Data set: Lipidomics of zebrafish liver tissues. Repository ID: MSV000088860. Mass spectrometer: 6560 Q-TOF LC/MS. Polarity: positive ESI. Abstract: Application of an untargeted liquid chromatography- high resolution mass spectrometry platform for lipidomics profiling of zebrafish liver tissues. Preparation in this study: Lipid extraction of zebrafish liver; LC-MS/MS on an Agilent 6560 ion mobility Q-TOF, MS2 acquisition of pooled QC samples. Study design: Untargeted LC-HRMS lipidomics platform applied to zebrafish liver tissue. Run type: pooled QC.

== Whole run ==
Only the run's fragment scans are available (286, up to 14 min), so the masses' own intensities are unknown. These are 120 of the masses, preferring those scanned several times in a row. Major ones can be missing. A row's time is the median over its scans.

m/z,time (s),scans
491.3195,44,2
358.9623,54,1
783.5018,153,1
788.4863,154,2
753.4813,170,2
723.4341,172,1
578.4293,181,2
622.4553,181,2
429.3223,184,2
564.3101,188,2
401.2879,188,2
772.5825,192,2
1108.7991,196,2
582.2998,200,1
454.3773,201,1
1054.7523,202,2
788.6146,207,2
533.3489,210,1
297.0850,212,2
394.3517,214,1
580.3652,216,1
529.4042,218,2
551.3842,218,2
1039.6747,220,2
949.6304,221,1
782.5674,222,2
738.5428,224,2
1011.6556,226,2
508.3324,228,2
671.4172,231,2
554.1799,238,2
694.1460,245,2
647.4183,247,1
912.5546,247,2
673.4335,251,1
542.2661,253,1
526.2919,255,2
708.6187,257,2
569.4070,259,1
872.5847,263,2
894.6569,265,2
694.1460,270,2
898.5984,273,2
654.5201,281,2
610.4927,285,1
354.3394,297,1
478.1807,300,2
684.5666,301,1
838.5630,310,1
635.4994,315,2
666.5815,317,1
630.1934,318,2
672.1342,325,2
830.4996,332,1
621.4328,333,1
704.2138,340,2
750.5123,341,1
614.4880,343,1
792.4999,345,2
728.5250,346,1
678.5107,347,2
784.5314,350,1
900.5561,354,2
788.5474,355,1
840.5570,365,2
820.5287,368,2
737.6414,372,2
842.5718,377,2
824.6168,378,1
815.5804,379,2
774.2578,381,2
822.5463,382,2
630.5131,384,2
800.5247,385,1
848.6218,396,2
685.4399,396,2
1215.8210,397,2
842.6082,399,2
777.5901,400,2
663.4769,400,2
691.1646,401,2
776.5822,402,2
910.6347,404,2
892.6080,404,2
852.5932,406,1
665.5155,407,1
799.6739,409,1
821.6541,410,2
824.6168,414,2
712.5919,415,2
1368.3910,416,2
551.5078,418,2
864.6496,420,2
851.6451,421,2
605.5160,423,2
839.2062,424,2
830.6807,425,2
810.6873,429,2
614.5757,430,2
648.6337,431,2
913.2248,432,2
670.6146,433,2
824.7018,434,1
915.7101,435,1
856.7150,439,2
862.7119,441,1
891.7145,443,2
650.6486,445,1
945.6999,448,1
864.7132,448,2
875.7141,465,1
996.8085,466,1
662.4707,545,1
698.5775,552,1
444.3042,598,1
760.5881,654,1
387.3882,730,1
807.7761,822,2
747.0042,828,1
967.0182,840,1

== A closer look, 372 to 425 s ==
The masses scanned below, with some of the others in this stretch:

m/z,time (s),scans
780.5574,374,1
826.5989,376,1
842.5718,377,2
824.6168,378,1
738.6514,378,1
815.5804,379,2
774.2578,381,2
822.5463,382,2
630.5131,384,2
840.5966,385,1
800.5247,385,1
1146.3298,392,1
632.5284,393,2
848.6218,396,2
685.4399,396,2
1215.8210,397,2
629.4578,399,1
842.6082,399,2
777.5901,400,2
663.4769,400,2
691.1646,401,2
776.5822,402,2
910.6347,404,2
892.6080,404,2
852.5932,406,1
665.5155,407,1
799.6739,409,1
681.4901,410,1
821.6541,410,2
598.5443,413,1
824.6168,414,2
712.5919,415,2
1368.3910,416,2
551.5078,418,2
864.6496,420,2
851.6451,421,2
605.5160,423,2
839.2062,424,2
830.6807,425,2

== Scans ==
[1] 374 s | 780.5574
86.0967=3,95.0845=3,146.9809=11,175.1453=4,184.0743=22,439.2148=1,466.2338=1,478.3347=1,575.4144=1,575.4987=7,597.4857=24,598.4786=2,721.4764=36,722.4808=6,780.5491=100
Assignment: Assigned ions: 721.4764 C39H71NaO8P+, 575.4987 C35H68NaO4+, 146.9809 C2H5NaO4P+, 86.0967 C5H12N+. C42H80NNaO8P+; most likely C42H80NO8P as [M+Na]+. No structure assigned. Confidence 0.95.

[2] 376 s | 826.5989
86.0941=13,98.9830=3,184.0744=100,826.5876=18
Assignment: C46H85NO9P+; most likely C46H84NO9P as [M+H]+. No structure assigned. Confidence 0.81.

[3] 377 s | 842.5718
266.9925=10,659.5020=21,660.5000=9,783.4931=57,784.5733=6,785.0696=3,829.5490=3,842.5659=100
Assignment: C47H82NNaO8P+; most likely C47H82NO8P as [M+Na]+. No structure assigned. Confidence 0.88.

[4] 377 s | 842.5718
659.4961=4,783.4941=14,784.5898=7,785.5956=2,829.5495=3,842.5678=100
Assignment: C47H82NNaO8P+; most likely C47H82NO8P as [M+Na]+. No structure assigned. Confidence 0.85. Class: Glycerophospholipids. A better scan would help confirm this.

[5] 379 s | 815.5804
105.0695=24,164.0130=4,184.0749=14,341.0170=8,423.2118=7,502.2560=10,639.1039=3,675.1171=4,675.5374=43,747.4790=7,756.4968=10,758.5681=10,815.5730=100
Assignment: Ion formula probably C46H82NNaO7P+. What was isolated is the M+1 isotope of that ion. Confidence 0.52.

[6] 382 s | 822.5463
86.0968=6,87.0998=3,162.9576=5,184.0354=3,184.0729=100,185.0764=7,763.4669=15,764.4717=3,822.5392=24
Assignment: Losses from the precursor: C3H9N to 763.4669. Fragments with one fitting formula: 86.0968 C5H12N+.

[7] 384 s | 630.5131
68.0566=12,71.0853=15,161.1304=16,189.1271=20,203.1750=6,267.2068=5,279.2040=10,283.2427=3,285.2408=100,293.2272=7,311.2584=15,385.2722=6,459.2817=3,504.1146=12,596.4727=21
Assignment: Fragment formulas: 311.2584 C19H35O3+, 285.2408 C17H33O3+, 189.1271 C13H17O+. Ion formula probably C39H68NO5+.

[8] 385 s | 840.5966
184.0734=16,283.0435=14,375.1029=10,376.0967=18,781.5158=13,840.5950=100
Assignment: Ion formula probably C50H83NO7P+.

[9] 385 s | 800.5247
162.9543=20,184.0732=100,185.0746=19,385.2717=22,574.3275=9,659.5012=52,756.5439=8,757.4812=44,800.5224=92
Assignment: Ion formula C44H76NNaO8P+; adduct and structure open. Confidence 0.95. Class: Glycerophospholipids.

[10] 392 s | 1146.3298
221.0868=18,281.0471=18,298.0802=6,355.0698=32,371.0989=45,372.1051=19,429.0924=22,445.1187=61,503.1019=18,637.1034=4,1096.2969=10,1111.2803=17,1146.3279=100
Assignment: Likely siloxane background ion. Confidence 0.95.

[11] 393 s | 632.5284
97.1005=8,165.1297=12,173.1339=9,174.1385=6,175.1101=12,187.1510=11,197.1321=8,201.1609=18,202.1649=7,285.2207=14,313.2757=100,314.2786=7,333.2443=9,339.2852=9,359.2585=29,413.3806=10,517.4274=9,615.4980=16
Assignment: Assigned ions: 615.4980 C39H67O5+, 359.2585 C23H35O3+, 285.2207 C20H29O+, 97.1005 C7H13+. Ion formula C39H70NO5+; adduct and structure open. Confidence 0.98. Class: Glycerolipids.

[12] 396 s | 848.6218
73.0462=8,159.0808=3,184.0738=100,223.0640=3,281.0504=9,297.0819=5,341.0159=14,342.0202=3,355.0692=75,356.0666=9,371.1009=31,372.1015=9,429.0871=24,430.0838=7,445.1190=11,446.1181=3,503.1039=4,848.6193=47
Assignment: Ion formula C49H87NO8P+; adduct and structure open.

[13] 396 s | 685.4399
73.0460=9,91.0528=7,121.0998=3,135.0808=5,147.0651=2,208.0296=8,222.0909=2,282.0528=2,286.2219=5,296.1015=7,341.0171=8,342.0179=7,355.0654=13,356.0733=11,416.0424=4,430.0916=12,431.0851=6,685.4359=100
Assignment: Ion formula probably C42H63NaO4P+. Another ion of the same compound would help confirm this.

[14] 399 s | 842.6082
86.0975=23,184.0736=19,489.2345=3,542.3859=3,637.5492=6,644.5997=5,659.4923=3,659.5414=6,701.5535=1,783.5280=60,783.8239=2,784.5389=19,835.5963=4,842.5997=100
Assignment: C48H86NNaO7P+; most likely C48H86NO7P as [M+Na]+. No structure assigned. Confidence 0.87.

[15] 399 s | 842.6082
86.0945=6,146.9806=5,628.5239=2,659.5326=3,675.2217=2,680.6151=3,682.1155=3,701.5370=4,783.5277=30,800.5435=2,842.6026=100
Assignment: C48H86NNaO7P+; most likely C48H86NO7P as [M+Na]+. No structure assigned. Confidence 0.83.

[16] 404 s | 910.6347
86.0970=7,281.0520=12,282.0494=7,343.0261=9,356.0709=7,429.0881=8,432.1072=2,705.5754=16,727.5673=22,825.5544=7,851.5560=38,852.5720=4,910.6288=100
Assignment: Tentatively the lipid PC 44:7 (C52H90NO8P, [M+Na]+). Confidence 0.59.

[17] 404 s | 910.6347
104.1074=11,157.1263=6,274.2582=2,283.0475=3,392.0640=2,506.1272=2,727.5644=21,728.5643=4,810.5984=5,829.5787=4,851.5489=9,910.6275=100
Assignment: Tentatively the lipid PC 44:7 (C52H90NO8P, [M+Na]+). A better scan would help confirm this. Confidence 0.69.

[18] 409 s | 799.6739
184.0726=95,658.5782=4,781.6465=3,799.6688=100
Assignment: sphingomyelin; SM 41:2;O2; C46H91N2O6P; [M+H]+. Sum composition; the individual chains are not resolved.

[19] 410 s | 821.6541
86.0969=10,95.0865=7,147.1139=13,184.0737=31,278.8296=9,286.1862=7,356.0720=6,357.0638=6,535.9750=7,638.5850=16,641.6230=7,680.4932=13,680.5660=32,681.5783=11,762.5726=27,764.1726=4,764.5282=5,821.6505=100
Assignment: Appears at about the same time as scan 18, and the two masses fit one molecule, C46H91N2O6P, as [M+H]+ there and [M+Na]+ here. The ion is then C46H91N2NaO6P+.

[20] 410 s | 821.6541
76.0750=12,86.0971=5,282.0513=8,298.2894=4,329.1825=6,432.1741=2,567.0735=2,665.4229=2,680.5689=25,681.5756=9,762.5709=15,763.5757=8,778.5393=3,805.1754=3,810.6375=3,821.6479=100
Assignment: Elutes with scan 18, and the two masses fit one molecule, C46H91N2O6P, as [M+H]+ there and [M+Na]+ here. So this ion is probably C46H91N2NaO6P+.

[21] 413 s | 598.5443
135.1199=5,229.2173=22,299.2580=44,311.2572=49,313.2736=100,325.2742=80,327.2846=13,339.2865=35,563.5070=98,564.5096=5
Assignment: Assigned ions: 325.2742 C20H37O3+, 313.2736 C19H37O3+, 311.2572 C19H35O3+. Level 3: DG 33:1 | C36H68O5 | [M+NH4]+. Only the total of carbons and double bonds is known.

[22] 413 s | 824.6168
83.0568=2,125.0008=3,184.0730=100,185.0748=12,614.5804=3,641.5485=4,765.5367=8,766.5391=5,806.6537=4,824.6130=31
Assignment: Fragment formulas: 766.5391 C43H77NO8P+, 641.5485 C42H73O4+, 184.0730 C5H15NO4P+. C47H87NO8P+; most likely C47H86NO8P as [M+H]+. No structure assigned. Confidence 0.97.

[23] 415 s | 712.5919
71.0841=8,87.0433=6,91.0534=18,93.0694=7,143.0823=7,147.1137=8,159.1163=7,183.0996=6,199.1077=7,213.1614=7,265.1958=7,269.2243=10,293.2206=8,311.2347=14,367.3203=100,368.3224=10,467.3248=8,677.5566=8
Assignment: Assigned product ions: 367.3203 C23H43O3+, 311.2347 C22H31O+, 269.2243 C20H29+, 159.1163 C12H15+, 93.0694 C7H9+, 91.0534 C7H7+. Ion formula probably C45H78NO5+.

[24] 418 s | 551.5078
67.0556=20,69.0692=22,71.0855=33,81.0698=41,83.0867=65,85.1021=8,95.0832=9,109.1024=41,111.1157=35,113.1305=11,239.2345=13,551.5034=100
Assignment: Ion formula probably C35H67O4+. This spectrum alone may not be enough to confirm it.

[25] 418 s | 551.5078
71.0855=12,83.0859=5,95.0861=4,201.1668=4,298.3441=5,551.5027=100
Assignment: Peaks explained: 95.0861 C7H11+, 83.0859 C6H11+, 71.0855 C5H11+. Ion formula probably C35H67O4+. Confidence 0.54.

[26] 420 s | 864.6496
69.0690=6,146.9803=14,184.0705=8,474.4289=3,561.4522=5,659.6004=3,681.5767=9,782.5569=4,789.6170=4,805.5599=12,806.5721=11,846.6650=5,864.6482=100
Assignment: Peaks explained: 561.4522 C35H61O5+, 69.0690 C5H9+. Ion formula probably C48H92NNaO8P+. Confidence 0.77.

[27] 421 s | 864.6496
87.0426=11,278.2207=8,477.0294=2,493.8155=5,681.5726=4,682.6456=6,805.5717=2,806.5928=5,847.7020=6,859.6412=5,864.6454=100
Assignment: Ion formula probably C50H91NO8P+. A better scan would help confirm this.

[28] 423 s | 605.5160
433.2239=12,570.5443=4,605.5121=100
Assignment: Ion formula C36H70NaO5+; adduct and structure open. Another ion of the same compound would help confirm this.

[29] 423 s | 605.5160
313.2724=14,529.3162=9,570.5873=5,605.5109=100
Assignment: Ion formula C36H70NaO5+; adduct and structure open. Another ion of the same compound would help confirm this.

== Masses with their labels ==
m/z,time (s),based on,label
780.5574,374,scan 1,probably C42H80NO8P [M+Na]+
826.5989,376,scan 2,probably C46H84NO9P [M+H]+
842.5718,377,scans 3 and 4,probably C47H82NO8P [M+Na]+
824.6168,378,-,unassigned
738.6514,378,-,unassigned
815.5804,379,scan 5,perhaps an isotope peak of C46H82NNaO7P+
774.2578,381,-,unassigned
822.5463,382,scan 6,unassigned
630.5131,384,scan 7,tentatively C39H68NO5+
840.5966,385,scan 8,tentatively C50H83NO7P+
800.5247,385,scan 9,C44H76NNaO8P+
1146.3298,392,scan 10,probably a siloxane background ion
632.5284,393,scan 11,C39H70NO5+
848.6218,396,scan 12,probably C49H87NO8P+
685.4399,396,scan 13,tentatively C42H63NaO4P+
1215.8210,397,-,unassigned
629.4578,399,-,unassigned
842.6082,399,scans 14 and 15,probably C48H86NO7P [M+Na]+
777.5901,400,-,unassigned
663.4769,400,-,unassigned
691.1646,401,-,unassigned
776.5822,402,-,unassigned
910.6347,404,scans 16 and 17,"tentatively PC 44:7, C52H90NO8P [M+Na]+"
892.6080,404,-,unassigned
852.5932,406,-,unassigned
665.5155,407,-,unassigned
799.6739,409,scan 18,"SM 41:2;O2, C46H91N2O6P [M+H]+"
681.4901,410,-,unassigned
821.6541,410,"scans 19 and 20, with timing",probably [M+Na]+ of the molecule that gives 799.6739 (SM 41:2;O2)
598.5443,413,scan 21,"DG 33:1, C36H68O5 [M+NH4]+"
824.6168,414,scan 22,probably C47H86NO8P [M+H]+
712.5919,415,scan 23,tentatively C45H78NO5+
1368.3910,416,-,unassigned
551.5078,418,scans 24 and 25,tentatively C35H67O4+
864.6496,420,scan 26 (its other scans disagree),tentatively C48H92NNaO8P+
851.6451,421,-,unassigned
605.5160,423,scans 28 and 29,probably C36H70NaO5+
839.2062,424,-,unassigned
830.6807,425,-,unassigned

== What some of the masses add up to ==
- At 409 s, 2 masses probably come from one molecule, SM 41:2;O2 (C46H91N2O6P): 799.6739 [M+H]+ and 821.6541 [M+Na]+.